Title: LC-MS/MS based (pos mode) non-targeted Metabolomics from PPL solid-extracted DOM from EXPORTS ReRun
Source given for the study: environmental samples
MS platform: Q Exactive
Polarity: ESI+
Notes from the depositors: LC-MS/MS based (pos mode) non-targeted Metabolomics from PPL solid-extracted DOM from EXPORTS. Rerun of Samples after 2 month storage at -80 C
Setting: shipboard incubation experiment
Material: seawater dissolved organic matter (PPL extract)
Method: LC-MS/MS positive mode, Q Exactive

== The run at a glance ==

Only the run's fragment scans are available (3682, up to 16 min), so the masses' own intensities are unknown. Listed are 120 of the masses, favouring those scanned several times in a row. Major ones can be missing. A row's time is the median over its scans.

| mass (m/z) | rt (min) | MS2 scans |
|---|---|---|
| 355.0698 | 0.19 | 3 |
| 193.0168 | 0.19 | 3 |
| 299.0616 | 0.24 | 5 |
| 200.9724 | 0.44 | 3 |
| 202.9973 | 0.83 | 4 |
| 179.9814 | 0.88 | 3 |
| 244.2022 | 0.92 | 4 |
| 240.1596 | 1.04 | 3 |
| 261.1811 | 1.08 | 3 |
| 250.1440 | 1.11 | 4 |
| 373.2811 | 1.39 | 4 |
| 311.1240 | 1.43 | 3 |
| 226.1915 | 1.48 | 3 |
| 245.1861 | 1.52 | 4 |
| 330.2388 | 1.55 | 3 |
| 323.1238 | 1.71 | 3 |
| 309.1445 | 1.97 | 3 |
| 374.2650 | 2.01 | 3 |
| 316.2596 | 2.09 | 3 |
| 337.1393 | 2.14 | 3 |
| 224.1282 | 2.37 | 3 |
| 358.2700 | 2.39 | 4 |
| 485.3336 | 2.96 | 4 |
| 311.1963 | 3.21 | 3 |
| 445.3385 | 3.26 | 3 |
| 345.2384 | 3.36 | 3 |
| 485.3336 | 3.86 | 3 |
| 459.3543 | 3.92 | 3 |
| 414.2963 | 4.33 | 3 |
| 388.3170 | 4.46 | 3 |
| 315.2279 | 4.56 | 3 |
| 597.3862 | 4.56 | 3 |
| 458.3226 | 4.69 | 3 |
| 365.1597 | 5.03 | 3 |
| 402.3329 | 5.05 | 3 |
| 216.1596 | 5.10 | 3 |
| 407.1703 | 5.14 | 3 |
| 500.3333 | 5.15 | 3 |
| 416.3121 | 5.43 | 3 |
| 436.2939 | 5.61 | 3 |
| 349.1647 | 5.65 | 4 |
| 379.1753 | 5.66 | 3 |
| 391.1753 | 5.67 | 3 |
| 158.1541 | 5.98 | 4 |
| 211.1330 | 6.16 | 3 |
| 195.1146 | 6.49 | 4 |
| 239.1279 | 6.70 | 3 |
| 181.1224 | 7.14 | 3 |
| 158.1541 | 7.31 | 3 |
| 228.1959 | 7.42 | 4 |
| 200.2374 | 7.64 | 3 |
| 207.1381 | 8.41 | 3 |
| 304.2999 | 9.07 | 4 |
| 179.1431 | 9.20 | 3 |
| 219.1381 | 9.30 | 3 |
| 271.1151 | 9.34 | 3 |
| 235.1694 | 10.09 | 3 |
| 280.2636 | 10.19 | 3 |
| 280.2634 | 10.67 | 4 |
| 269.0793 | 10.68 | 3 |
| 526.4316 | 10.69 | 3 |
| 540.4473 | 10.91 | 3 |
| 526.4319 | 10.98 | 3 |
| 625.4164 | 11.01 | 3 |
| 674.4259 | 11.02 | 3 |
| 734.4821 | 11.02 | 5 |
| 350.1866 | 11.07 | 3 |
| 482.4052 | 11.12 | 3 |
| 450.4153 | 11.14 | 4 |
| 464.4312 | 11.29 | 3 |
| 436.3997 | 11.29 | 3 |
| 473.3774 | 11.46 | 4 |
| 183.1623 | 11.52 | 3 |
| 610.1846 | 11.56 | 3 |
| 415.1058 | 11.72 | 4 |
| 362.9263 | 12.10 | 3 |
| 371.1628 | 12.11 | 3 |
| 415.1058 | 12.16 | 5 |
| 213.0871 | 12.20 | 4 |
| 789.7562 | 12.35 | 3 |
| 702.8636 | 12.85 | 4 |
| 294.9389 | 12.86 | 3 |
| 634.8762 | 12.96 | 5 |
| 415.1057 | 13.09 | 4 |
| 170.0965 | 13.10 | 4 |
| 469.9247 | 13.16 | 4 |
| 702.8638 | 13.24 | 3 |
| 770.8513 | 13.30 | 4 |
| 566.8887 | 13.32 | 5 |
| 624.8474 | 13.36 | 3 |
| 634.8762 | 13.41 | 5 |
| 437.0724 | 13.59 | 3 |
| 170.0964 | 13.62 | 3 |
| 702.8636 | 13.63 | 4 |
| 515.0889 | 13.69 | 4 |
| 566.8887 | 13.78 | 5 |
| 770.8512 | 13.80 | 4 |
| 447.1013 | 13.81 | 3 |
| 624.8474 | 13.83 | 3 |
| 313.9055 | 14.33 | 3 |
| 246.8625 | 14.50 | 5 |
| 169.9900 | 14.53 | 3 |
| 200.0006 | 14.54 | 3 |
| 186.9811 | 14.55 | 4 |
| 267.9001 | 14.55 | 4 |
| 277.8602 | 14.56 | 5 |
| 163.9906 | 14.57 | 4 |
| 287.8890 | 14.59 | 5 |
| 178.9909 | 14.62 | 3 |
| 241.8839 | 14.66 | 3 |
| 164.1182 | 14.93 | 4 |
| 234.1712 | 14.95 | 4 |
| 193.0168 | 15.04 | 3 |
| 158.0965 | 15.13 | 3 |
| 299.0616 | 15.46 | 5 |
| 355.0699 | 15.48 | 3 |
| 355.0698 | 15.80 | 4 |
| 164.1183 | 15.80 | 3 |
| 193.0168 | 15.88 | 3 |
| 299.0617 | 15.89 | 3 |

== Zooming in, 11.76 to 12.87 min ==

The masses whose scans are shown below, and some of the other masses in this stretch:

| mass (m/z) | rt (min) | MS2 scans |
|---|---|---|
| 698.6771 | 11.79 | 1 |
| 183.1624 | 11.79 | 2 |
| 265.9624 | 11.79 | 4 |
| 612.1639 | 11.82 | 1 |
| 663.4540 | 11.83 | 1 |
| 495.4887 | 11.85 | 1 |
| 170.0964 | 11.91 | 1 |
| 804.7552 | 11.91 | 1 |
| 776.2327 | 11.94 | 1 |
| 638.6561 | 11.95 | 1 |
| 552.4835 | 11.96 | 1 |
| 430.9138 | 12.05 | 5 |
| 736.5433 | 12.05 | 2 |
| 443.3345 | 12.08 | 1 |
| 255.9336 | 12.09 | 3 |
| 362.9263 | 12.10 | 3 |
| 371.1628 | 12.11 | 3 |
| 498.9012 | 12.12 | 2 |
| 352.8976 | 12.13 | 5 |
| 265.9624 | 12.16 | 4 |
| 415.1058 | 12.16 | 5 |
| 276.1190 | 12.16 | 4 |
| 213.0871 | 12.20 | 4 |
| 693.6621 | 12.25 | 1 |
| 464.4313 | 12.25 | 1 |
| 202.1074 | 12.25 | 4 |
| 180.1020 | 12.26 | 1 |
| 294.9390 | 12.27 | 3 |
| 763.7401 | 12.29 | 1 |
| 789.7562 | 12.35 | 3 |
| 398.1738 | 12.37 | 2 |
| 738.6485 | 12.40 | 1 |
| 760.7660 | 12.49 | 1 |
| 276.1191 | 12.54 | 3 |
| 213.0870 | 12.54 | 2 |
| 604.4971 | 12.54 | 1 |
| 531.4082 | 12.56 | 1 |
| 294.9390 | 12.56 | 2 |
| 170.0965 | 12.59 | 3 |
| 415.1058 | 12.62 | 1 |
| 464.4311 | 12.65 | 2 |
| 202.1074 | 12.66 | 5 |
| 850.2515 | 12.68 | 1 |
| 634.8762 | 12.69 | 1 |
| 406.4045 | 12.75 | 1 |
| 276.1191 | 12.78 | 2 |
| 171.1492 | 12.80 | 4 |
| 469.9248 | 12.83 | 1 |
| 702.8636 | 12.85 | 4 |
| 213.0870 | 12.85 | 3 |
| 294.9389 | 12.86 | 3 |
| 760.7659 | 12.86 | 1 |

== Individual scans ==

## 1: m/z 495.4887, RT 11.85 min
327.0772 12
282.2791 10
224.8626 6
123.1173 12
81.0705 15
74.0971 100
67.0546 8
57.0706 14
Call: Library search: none. Candidate ion formulas, none certain: C31H63N2O2+ 0.61. Top candidate: [M+H]+ of C31H62N2O2. Assuming C31H63N2O2+: assigned product ions: 282.2791 C18H36NO+, 123.1173 C9H15+, 81.0705 C6H9+, 74.0971 C4H12N+, 67.0546 C5H7+, 57.0706 C4H9+.

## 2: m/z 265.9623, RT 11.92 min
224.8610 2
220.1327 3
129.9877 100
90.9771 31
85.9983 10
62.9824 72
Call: Reads as inorganic or metal-containing ion.

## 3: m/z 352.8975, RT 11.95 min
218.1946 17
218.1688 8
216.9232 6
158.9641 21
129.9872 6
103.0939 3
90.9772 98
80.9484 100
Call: Reads as inorganic or metal-containing ion.

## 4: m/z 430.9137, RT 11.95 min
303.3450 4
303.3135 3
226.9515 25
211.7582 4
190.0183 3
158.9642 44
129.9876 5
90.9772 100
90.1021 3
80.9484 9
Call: Reads as salt cluster ion.

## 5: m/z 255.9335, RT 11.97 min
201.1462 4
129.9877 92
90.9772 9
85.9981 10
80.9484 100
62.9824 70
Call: Reads as inorganic or metal-containing ion.

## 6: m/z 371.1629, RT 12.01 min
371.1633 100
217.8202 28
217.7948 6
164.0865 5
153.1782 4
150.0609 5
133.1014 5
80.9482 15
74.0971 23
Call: Reads as siloxane background ion. This scan alone may not settle the call.

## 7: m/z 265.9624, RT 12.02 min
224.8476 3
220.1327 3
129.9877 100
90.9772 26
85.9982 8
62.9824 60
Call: Reads as inorganic or metal-containing ion.

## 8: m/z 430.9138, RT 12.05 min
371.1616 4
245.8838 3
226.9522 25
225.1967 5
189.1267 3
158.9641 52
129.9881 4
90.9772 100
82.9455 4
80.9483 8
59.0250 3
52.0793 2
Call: Reads as salt cluster ion.

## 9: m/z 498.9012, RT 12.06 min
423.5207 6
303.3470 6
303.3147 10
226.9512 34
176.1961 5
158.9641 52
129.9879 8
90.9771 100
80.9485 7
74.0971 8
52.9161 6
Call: Reads as salt cluster ion.

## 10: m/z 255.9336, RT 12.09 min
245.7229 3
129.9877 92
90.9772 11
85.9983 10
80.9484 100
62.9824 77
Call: Reads as inorganic or metal-containing ion.

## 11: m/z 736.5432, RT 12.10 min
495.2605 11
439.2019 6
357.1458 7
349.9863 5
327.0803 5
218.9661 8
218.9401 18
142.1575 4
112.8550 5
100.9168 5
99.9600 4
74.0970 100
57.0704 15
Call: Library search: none. No formula scored well. By mass alone: 74.0970 C4H12N+, 57.0704 C4H9+.

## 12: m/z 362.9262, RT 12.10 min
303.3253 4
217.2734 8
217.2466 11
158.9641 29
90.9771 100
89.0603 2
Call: Reads as salt cluster ion.

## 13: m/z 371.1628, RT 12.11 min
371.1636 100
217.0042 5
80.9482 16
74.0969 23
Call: Reads as siloxane background ion. This scan alone may not settle the call.

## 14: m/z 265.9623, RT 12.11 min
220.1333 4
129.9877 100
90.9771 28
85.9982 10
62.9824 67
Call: Reads as inorganic or metal-containing ion.

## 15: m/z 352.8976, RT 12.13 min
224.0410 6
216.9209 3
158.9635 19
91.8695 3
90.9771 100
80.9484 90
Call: Reads as inorganic or metal-containing ion.

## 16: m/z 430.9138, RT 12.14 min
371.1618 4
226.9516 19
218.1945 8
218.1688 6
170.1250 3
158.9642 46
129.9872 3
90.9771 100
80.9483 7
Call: Reads as salt cluster ion.

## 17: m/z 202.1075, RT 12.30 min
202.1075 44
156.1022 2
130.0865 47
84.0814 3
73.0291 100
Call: Composition C9H16NO4+; not identified further. Class: Carboxylic acids and derivatives.
Peak formulas, by exact mass:
  73.0291 = C3H5O2+
  130.0865 = C6H12NO2+
  202.1075 = C9H16NO4+ precursor

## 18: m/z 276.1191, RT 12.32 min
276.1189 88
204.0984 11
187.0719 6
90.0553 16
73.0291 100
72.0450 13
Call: Composition C10H18N3O6+; not identified further.
Peak formulas, by exact mass:
  72.0450 = C3H6NO+
  73.0291 = C3H5O2+
  90.0553 = C3H8NO2+
  187.0719 = C7H11N2O4+
  204.0984 = C7H14N3O4+
  276.1189 = C10H18N3O6+ precursor

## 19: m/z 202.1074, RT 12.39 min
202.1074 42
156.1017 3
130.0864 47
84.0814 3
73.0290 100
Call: Composition C9H16NO4+; not identified further. Class: Carboxylic acids and derivatives.
Peak formulas, by exact mass:
  73.0290 = C3H5O2+
  130.0864 = C6H12NO2+
  202.1074 = C9H16NO4+ precursor

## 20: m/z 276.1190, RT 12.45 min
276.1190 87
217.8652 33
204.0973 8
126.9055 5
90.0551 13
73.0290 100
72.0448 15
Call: Composition C10H18N3O6+; not identified further.
Peak formulas, by exact mass:
  72.0448 = C3H6NO+
  73.0290 = C3H5O2+
  90.0551 = C3H8NO2+
  276.1190 = C10H18N3O6+ precursor

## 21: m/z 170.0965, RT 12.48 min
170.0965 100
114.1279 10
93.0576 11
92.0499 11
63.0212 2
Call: Composition C12H12N+; not identified further.
Peak formulas, by exact mass:
  92.0499 = C6H6N+
  93.0576 = C6H7N+•
  170.0965 = C12H12N+ precursor

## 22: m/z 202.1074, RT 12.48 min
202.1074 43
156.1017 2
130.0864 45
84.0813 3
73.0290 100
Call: Composition C9H16NO4+; not identified further. Class: Carboxylic acids and derivatives.
Peak formulas, by exact mass:
  73.0290 = C3H5O2+
  130.0864 = C6H12NO2+
  202.1074 = C9H16NO4+ precursor

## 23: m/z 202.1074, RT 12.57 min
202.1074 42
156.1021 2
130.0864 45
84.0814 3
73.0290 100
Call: Composition C9H16NO4+; not identified further. Class: Carboxylic acids and derivatives.
Peak formulas, by exact mass:
  73.0290 = C3H5O2+
  130.0864 = C6H12NO2+
  202.1074 = C9H16NO4+ precursor

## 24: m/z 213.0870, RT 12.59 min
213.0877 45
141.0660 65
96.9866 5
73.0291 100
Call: C9H13N2O4+; most likely C9H12N2O4 as [M+H]+. No structure assigned.
Peak formulas, by exact mass:
  73.0291 = C3H5O2+
  141.0660 = C6H9N2O2+
  213.0877 = C9H13N2O4+ precursor

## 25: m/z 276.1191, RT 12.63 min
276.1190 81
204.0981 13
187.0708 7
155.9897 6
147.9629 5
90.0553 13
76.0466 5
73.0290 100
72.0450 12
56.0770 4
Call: Composition C10H18N3O6+; not identified further.
Peak formulas, by exact mass:
  72.0450 = C3H6NO+
  73.0290 = C3H5O2+
  90.0553 = C3H8NO2+
  204.0981 = C7H14N3O4+
  276.1190 = C10H18N3O6+ precursor

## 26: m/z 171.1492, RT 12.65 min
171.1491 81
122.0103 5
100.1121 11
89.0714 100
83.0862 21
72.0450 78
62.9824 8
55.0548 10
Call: C9H19N2O+; most likely C9H18N2O as [M+H]+. No structure assigned.
Chance of each structure for C9H18N2O [M+H]+:
  3-Cyclohexyl-1,1-dimethylurea, CN(C)C(=O)NC1CCCCC1 0.19
  none of these 0.81
Peak formulas, by exact mass:
  55.0548 = C4H7+
  72.0450 = C3H6NO+
  83.0862 = C6H11+
  89.0714 = C3H9N2O+
  100.1121 = C6H14N+
  171.1491 = C9H19N2O+ precursor

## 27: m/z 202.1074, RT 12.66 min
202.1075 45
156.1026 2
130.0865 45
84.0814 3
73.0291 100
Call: Composition C9H16NO4+; not identified further.
Peak formulas, by exact mass:
  73.0291 = C3H5O2+
  130.0865 = C6H12NO2+
  202.1075 = C9H16NO4+ precursor

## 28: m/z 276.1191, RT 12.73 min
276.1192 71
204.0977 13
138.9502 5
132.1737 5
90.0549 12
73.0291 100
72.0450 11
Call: Composition C10H18N3O6+; not identified further.
Peak formulas, by exact mass:
  72.0450 = C3H6NO+
  73.0291 = C3H5O2+
  90.0549 = C3H8NO2+
  204.0977 = C7H14N3O4+
  276.1192 = C10H18N3O6+ precursor

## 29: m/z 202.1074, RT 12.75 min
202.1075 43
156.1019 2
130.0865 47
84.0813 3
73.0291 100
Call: Composition C9H16NO4+; not identified further. Class: Carboxylic acids and derivatives.
Peak formulas, by exact mass:
  73.0291 = C3H5O2+
  130.0865 = C6H12NO2+
  202.1075 = C9H16NO4+ precursor

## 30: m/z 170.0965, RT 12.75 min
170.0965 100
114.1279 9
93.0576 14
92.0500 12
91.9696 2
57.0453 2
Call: Composition C12H12N+; not identified further. Class: Benzene and substituted derivatives.
Peak formulas, by exact mass:
  92.0500 = C6H6N+
  93.0576 = C6H7N+•
  170.0965 = C12H12N+ precursor

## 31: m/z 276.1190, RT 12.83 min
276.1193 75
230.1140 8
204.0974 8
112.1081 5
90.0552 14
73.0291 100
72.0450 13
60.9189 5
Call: Composition C10H18N3O6+; not identified further.
Peak formulas, by exact mass:
  72.0450 = C3H6NO+
  73.0291 = C3H5O2+
  90.0552 = C3H8NO2+
  230.1140 = C9H16N3O4+
  276.1193 = C10H18N3O6+ precursor

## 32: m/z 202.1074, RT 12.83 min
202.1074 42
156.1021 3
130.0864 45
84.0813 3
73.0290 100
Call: Composition C9H16NO4+; not identified further. Class: Carboxylic acids and derivatives.
Peak formulas, by exact mass:
  73.0290 = C3H5O2+
  130.0864 = C6H12NO2+
  202.1074 = C9H16NO4+ precursor

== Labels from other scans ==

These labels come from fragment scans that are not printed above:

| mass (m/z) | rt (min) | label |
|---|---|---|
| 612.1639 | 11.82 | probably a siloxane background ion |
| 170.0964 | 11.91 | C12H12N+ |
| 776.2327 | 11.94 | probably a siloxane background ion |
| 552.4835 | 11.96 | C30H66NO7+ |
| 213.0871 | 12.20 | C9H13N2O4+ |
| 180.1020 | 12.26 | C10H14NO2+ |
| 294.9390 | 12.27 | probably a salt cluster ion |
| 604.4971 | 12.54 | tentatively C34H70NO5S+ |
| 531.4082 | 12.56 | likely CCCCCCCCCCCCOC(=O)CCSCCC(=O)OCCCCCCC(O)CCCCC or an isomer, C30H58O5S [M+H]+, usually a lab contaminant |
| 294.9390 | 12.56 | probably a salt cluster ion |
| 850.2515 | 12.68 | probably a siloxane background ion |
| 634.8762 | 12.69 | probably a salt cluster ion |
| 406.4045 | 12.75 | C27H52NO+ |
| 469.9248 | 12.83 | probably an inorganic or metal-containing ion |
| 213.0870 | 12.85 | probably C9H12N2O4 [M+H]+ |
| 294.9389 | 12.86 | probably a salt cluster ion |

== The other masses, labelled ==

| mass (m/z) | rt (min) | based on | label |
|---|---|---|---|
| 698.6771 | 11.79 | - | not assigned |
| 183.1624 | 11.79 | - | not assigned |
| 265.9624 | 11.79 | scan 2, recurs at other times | probably an inorganic or metal-containing ion (perhaps background, or a peak's tail) |
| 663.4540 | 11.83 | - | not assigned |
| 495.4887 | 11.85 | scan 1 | not assigned |
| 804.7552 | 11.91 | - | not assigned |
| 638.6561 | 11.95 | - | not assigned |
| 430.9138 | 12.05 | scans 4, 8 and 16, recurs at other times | probably a salt cluster ion (perhaps background, or a peak's tail) |
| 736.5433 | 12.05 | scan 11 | not assigned |
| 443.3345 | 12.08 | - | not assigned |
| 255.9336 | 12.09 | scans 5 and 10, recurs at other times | probably an inorganic or metal-containing ion (perhaps background, or a peak's tail) |
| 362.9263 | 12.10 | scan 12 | probably a salt cluster ion |
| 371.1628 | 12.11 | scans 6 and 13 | probably a siloxane background ion |
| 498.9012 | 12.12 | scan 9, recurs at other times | probably a salt cluster ion (perhaps background, or a peak's tail) |
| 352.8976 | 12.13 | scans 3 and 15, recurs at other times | probably an inorganic or metal-containing ion (perhaps background, or a peak's tail) |
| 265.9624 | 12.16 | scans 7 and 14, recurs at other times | probably an inorganic or metal-containing ion (perhaps background, or a peak's tail) |
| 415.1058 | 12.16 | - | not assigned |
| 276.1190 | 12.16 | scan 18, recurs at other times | C10H18N3O6+ (perhaps background, or a peak's tail) |
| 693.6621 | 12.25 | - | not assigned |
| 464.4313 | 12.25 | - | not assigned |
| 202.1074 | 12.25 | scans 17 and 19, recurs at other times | C9H16NO4+ (perhaps background, or a peak's tail) |
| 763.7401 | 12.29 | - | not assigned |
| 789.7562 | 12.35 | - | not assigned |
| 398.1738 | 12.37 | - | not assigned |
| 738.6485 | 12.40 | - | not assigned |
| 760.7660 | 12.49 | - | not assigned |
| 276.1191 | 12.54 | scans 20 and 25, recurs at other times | C10H18N3O6+ (perhaps background, or a peak's tail) |
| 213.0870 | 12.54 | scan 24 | probably C9H12N2O4 [M+H]+ |
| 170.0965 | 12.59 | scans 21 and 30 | C12H12N+ |
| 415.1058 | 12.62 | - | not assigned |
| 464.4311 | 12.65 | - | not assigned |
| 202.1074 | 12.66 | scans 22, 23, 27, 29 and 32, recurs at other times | C9H16NO4+ (perhaps background, or a peak's tail) |
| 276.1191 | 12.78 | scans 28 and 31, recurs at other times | C10H18N3O6+ (perhaps background, or a peak's tail) |
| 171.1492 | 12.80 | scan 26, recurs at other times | probably C9H18N2O [M+H]+ (perhaps background, or a peak's tail) |
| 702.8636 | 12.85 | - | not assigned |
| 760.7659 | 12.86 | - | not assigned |